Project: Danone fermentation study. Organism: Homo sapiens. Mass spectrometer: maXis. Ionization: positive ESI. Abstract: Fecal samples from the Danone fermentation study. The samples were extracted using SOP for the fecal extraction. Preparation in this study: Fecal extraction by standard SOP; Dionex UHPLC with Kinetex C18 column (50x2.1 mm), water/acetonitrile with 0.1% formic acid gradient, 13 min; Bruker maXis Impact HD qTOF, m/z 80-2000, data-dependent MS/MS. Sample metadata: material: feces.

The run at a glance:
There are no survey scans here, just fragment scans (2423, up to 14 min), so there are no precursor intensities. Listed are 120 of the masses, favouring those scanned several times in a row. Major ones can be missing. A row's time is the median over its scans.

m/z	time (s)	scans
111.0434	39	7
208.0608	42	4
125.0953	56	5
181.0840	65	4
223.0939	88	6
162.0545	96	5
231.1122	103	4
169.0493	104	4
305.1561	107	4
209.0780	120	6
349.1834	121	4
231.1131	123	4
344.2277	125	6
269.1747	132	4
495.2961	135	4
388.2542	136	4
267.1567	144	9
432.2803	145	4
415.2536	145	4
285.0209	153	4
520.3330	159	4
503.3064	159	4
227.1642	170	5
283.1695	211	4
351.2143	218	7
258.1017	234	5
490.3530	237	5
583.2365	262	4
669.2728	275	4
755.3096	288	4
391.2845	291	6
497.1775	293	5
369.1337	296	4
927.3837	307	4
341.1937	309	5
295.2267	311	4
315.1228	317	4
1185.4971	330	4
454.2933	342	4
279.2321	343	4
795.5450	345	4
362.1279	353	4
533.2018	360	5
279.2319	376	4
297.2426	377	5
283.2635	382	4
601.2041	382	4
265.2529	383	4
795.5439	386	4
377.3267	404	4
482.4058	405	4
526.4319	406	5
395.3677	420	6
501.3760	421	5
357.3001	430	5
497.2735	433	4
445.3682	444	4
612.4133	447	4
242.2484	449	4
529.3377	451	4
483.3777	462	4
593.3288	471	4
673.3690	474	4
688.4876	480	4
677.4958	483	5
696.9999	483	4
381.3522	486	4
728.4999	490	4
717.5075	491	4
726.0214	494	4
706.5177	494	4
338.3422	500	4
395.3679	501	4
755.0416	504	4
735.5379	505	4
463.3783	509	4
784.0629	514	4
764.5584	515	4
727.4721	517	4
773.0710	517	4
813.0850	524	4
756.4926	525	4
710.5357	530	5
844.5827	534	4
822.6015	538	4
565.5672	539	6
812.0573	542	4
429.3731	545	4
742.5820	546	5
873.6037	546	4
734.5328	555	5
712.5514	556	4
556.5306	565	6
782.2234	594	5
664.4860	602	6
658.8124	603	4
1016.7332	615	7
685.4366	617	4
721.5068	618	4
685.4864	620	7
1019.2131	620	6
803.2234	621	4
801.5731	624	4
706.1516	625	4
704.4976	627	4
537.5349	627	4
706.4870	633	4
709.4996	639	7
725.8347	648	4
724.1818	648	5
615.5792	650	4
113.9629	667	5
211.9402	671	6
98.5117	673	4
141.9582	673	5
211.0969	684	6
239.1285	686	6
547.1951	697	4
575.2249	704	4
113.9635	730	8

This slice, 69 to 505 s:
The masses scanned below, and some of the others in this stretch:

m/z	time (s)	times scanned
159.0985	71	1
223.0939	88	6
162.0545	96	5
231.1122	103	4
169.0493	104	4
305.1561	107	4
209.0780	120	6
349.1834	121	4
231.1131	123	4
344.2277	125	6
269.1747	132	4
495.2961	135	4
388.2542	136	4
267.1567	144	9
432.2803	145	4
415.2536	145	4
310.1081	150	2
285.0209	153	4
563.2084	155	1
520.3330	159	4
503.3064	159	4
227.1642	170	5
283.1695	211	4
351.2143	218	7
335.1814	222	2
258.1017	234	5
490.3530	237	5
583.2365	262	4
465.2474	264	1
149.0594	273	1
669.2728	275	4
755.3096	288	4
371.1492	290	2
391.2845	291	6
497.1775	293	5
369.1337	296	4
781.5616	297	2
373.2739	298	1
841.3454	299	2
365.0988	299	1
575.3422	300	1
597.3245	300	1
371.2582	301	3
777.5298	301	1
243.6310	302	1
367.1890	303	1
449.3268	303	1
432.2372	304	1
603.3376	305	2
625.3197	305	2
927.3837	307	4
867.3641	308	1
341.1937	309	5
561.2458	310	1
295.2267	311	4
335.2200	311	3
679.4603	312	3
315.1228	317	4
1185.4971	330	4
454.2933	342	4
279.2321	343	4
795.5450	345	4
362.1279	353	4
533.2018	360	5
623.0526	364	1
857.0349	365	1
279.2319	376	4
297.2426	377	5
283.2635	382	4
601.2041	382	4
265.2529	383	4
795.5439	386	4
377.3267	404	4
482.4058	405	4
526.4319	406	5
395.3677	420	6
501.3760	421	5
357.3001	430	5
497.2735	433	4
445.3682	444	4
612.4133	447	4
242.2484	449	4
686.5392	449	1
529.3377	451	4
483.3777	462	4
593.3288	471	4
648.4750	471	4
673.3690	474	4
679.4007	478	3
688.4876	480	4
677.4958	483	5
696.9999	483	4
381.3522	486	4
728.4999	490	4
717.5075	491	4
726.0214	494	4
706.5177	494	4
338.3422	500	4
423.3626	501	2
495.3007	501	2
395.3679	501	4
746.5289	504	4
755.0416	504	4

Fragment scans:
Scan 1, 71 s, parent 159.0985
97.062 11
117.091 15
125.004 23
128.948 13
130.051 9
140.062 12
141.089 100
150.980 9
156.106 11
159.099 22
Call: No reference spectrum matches. Formula: undetermined. By mass alone: 117.091 C6H13O2+.

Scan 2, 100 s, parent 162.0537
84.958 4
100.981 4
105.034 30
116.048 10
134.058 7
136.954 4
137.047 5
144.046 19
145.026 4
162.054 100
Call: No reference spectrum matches. Formula: undetermined. Losses from the precursor: NH3 to 145.026, CO to 134.058, CH2O2 to 116.048.

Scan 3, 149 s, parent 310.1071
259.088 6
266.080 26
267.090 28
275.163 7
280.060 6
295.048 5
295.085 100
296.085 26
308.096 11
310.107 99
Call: Best ion formula, uncertain: C18H16NO4+. This scan alone may not settle the call.

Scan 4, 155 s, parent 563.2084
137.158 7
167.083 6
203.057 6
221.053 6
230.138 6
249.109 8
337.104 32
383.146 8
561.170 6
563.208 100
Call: Best ion formula, uncertain: C26H36NaO12+. This scan alone may not settle the call.

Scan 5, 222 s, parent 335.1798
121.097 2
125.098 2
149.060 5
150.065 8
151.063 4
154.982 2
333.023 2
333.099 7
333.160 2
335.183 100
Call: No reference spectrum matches. Formula: undetermined. By mass alone: 121.097 C4H13N2O2+.

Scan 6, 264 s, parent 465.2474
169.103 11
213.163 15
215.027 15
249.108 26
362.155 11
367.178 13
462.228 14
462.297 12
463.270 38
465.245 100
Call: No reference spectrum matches. Formula: undetermined.

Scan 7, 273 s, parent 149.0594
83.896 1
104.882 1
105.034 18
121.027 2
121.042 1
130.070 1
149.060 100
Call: Likely formula C9H8O2 ([M+H]+, ion C9H9O2+).
Peaks:
m/z 105.034 C7H5O+ loss of C2H4O
m/z 149.060 precursor

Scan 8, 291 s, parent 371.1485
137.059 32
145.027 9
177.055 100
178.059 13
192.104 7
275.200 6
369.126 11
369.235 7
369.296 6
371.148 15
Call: Best ion formula, uncertain: C21H23O6+.

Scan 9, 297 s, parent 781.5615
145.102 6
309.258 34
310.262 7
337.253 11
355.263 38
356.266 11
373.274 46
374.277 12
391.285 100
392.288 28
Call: The ion is C48H77O8+.

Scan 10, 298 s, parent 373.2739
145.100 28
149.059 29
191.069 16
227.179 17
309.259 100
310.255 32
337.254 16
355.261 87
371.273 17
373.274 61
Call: The ion is C24H37O3+.

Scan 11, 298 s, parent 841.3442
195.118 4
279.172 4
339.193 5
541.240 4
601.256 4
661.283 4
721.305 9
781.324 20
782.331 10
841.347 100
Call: Best ion formula, uncertain: C38H58NaO19+. This scan alone may not settle the call.
Peaks:
m/z 279.172 C18H24NaO+
m/z 339.193 C20H28NaO3+
m/z 541.240 C28H38NaO9+
m/z 661.283 C32H46NaO13+ loss of C6H12O6
m/z 721.305 C36H49O15+
m/z 841.347 precursor

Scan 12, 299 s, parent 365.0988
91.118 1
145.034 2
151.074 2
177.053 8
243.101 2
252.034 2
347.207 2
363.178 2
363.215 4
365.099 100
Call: The ion is C19H18NaO6+. This scan alone may not settle the call.

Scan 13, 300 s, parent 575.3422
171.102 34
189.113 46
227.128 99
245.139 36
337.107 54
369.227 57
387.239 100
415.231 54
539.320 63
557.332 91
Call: The ion is C29H51O11+. Likely class: Glycerolipids.
Peaks:
m/z 171.102 C9H15O3+
m/z 189.113 C9H17O4+
m/z 227.128 C12H19O4+
m/z 415.231 C21H35O8+ loss of C8H16O3
m/z 539.320 C29H47O9+ loss of 2 H2O
m/z 557.332 C29H49O10+ loss of H2O

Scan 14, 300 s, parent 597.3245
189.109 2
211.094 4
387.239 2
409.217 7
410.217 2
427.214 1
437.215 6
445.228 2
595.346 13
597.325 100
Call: The ion is C29H50NaO11+. Another ion of the same compound would help confirm this.

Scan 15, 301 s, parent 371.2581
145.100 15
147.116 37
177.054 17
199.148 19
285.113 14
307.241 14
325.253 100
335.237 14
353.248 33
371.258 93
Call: The ion is C24H35O3+. Likely class: Steroids and steroid derivatives.
Candidates for C24H34O3 [M+H]+, with the chance of each:
CC(CCC(=O)O)C1CCC2C3C=CC4C=CCCC4(C)C3CC(=O)C12C (in silico), p=10%
3-Oxo-5beta-chola-8(14),11-dien-24-oic Acid, CC(CCC(=O)O)C1CCC2=C3CCC4CC(=O)CCC4(C)C3C=CC21C, p=4%
none of these, p=86%
Peaks:
m/z 145.100 C11H13+
m/z 147.116 C11H15+
m/z 177.054 C10H9O3+ loss of C14H26
m/z 199.148 C15H19+ loss of C9H16O3
m/z 307.241 C23H31+ loss of CH2O2 + H2O
m/z 335.237 C24H31O+ loss of 2 H2O
m/z 353.248 C24H33O2+ loss of H2O
m/z 371.258 precursor

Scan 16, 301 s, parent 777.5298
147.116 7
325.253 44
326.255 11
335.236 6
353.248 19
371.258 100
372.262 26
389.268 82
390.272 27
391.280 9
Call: Best ion formula, uncertain: C48H73O8+. This scan alone may not settle the call.
Peaks:
m/z 147.116 C11H15+
m/z 335.236 C24H31O+
m/z 371.258 C24H35O3+
m/z 389.268 C24H37O4+

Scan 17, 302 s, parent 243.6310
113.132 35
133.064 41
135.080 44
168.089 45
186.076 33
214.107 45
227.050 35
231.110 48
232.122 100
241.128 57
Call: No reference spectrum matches. Formula: undetermined.

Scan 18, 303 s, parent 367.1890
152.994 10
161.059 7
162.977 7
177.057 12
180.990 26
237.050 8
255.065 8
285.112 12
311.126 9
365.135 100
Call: Best ion formula, uncertain: C16H32O7P+. This scan alone may not settle the call. Some main peaks are unassigned, so the spectrum may be mixed.

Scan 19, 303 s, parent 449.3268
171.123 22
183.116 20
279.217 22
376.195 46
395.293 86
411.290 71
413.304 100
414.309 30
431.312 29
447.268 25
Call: The ion is C27H45O5+.

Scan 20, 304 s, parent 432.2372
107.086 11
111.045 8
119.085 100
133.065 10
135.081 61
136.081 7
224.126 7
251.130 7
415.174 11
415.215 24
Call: Best ion formula, uncertain: C24H34NO6+.
Peaks:
m/z 107.086 C8H11+
m/z 119.085 C9H11+
m/z 133.065 C9H9O+
m/z 135.081 C9H11O+

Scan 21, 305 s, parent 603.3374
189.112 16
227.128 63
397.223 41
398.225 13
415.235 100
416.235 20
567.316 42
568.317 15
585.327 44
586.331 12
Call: The ion is C30H51O12+. This scan alone may not settle the call.

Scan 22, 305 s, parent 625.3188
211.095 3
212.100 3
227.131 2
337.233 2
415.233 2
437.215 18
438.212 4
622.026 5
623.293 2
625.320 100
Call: Best ion formula, uncertain: C30H50NaO12+.
Candidates for C30H50O12 [M+Na]+, with the chance of each:
CC(CC(=O)O)OC1OC(COC(=O)C(C)(C)C)C(OC(=O)C(C)(C)C)C(OC(=O)C(C)(C)C)C1OC(=O)C(C)(C)C, p=20%
none of these, p=80%
Peaks:
m/z 211.095 C11H15O4+
m/z 337.233 C18H34NaO4+
m/z 437.215 C23H33O8+
m/z 625.320 precursor

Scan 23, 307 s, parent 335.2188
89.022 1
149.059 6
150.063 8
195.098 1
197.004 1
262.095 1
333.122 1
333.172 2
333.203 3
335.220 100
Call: Best ion formula, uncertain: C18H32NaO4+.

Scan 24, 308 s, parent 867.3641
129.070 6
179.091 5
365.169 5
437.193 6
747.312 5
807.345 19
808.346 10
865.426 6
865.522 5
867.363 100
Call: Best ion formula, uncertain: C40H60NaO19+. This scan alone may not settle the call.

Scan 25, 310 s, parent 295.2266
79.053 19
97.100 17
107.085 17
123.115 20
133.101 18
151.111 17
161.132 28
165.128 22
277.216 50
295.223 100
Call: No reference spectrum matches. Formula: undetermined. By mass alone: 161.132 C12H17+, 151.111 C10H15O+, 133.101 C10H13+, 107.085 C8H11+.

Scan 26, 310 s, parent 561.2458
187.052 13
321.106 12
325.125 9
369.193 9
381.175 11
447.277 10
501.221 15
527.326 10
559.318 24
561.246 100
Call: Best ion formula, uncertain: C31H38NaO8+.

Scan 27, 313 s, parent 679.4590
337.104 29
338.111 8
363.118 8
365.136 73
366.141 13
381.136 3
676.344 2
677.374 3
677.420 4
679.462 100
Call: Best ion formula, uncertain: C33H68NaO12+. Another ion of the same compound would help confirm this.

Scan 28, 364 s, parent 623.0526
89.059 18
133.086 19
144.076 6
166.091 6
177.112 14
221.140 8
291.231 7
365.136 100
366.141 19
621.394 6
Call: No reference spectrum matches. Formula: undetermined. By mass alone: 144.076 C5H10N3O2+, 89.059 C4H9O2+. Commonly read as 89.059 (polyethylene glycol unit), though other structures fit.

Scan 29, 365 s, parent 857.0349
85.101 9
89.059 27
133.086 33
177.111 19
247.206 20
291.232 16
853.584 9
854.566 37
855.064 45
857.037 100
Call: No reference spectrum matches. Formula: undetermined. By mass alone: 133.086 C6H13O3+, 89.059 C4H9O2+, 85.101 C6H13+. Commonly read as 133.086 (polyethylene glycol unit), 89.059 (polyethylene glycol unit), though other structures fit.

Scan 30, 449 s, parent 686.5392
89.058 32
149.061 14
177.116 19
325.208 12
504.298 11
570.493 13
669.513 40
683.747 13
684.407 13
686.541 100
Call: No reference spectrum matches. Formula: undetermined. Losses from the precursor: NH3 to 669.513.

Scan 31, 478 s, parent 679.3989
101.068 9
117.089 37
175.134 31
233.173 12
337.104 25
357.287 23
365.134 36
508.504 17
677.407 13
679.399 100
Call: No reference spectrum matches. Formula: undetermined.

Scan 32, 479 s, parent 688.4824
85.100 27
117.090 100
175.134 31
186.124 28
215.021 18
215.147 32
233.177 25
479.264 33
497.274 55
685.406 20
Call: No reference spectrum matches. Formula: undetermined. By mass alone: 117.090 C6H13O2+.

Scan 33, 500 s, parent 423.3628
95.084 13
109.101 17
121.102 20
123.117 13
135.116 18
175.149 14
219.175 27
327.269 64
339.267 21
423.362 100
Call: Likely formula C30H46O ([M+H]+, ion C30H47O+).

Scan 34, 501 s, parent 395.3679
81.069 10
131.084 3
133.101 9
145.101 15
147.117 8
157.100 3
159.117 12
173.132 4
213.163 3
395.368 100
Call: Best ion formula, uncertain: C29H47+. Likely class: Steroids and steroid derivatives.
Candidates, with the chance of each:
Ikshusterol, CCC(CCC(C)C1CCC2C3C(O)C=C4CC(O)CCC4(C)C3CCC12C)C(C)C as [M+H-2H2O]+, p=19%
Stigmast-4-ene-3,6-diol, CCC(CCC(C)C1CCC2C3CC(O)C4=CC(O)CCC4(C)C3CCC12C)C(C)C as [M+H-2H2O]+, p=4%
CCC(CCC(C)C1CCC2C3C=CC4=CC=CCC4(C)C3CCC12C)C(C)C as [M+H]+, p=4%
none of these, p=73%
Peaks:
m/z 81.069 C6H9+
m/z 131.084 C10H11+
m/z 133.101 C10H13+
m/z 145.101 C11H13+
m/z 147.117 C11H15+
m/z 157.100 C12H13+
m/z 159.117 C12H15+
m/z 173.132 C13H17+
m/z 213.163 C16H21+ loss of C13H26
m/z 395.368 precursor

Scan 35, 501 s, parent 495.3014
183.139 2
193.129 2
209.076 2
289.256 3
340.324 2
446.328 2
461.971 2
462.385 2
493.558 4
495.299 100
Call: Best ion formula, uncertain: C29H45NaO3P+. Another ion of the same compound would help confirm this.

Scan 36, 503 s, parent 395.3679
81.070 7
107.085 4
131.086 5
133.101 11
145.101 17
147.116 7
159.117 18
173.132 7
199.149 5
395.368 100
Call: Best ion formula, uncertain: C29H47+. Likely class: Steroids and steroid derivatives.
Candidates, with the chance of each:
Ikshusterol, CCC(CCC(C)C1CCC2C3C(O)C=C4CC(O)CCC4(C)C3CCC12C)C(C)C as [M+H-2H2O]+, p=19%
Stigmast-4-ene-3,6-diol, CCC(CCC(C)C1CCC2C3CC(O)C4=CC(O)CCC4(C)C3CCC12C)C(C)C as [M+H-2H2O]+, p=4%
CCC(CCC(C)C1CCC2C3C=CC4=CC=CCC4(C)C3CCC12C)C(C)C as [M+H]+, p=4%
none of these, p=73%
Peaks:
m/z 81.070 C6H9+
m/z 107.085 C8H11+
m/z 131.086 C10H11+
m/z 133.101 C10H13+
m/z 145.101 C11H13+
m/z 147.116 C11H15+
m/z 159.117 C12H15+
m/z 173.132 C13H17+
m/z 395.368 precursor

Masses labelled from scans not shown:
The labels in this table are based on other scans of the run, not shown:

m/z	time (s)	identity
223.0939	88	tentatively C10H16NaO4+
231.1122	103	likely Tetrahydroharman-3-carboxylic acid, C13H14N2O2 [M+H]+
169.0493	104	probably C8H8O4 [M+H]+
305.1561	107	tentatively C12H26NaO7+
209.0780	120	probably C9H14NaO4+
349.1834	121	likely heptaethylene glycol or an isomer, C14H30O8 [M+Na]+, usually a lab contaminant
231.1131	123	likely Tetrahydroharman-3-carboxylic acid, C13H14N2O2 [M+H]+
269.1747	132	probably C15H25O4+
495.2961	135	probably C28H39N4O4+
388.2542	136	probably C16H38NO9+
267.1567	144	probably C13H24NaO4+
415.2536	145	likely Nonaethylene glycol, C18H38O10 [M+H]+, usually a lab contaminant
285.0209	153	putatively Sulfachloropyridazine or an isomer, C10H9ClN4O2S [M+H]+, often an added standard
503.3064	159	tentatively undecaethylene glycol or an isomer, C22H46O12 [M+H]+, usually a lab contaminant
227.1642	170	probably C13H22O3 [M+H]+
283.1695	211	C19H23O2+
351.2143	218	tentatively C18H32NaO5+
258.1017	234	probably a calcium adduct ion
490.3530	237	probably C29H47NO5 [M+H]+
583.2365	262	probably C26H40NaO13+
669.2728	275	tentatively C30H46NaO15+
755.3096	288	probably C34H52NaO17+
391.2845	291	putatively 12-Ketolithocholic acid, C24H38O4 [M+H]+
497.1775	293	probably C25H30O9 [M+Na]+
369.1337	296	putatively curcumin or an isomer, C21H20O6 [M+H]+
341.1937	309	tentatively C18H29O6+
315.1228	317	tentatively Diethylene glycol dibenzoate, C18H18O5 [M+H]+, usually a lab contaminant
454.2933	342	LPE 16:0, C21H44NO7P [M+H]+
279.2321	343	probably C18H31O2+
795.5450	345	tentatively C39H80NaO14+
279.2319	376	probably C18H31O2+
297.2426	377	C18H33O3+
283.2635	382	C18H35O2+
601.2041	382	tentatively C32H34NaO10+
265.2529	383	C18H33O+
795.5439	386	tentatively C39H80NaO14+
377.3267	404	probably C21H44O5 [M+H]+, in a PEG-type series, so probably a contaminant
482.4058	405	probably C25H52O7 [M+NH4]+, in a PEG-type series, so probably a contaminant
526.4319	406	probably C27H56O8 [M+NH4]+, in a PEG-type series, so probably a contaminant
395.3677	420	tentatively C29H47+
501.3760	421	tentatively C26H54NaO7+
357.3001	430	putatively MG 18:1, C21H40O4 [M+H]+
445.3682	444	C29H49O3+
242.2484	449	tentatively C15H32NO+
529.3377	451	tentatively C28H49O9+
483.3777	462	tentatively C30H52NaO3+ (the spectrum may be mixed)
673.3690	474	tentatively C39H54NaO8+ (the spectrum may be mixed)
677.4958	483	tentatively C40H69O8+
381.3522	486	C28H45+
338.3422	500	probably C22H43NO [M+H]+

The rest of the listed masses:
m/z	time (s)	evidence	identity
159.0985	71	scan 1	unassigned
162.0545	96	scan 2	unassigned
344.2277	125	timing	probably [M+NH4]+ of the molecule that gives 349.1834 (likely heptaethylene glycol or an isomer), usually a lab contaminant
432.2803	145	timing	probably [M+NH4]+ of the molecule that gives 415.2536 (likely Nonaethylene glycol), usually a lab contaminant
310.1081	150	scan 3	tentatively C18H16NO4+
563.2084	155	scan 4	tentatively C26H36NaO12+
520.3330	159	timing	probably [M+NH4]+ of the molecule that gives 503.3064 (tentatively undecaethylene glycol or an isomer), usually a lab contaminant
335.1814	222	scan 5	unassigned
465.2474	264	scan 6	unassigned
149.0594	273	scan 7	probably C9H8O2 [M+H]+
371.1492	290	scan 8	tentatively C21H23O6+
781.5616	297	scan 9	probably C48H77O8+
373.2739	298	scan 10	probably C24H37O3+
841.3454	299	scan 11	tentatively C38H58NaO19+
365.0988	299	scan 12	probably C19H18NaO6+
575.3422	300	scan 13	C29H51O11+
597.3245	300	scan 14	probably C29H50NaO11+
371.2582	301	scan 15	C24H35O3+
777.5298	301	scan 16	tentatively C48H73O8+
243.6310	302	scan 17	unassigned
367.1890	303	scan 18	tentatively C16H32O7P+ (the spectrum may be mixed)
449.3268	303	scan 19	probably C27H45O5+
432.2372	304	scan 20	tentatively C24H34NO6+
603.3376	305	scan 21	probably C30H51O12+
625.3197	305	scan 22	tentatively C30H50NaO12+
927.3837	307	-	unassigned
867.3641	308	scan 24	tentatively C40H60NaO19+
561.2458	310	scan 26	tentatively C31H38NaO8+
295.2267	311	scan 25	unassigned
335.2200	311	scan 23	tentatively C18H32NaO4+
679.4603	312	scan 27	tentatively C33H68NaO12+
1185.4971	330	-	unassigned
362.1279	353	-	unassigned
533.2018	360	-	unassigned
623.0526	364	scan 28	unassigned
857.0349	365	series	likely an ethoxylated polymer, in a series with steps of C2H4O
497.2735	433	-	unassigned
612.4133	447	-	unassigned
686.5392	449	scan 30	unassigned
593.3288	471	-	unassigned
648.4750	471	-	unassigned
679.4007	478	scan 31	unassigned
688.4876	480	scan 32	unassigned
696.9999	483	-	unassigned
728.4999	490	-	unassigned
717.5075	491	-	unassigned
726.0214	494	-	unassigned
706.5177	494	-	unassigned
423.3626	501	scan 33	probably C30H46O [M+H]+
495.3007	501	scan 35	tentatively C29H45NaO3P+
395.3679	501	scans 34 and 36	tentatively C29H47+
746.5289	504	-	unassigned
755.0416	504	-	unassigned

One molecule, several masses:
- At 121 s, 2 masses probably come from one molecule, likely heptaethylene glycol or an isomer (C14H30O8), usually a lab contaminant: 349.1834 [M+Na]+ and 344.2277 [M+NH4]+.
- At 145 s, 2 masses probably come from one molecule, likely Nonaethylene glycol (C18H38O10), usually a lab contaminant: 415.2536 [M+H]+ and 432.2803 [M+NH4]+.
- At 159 s, 2 masses probably come from one molecule, tentatively undecaethylene glycol or an isomer (C22H46O12), usually a lab contaminant: 503.3064 [M+H]+ and 520.3330 [M+NH4]+.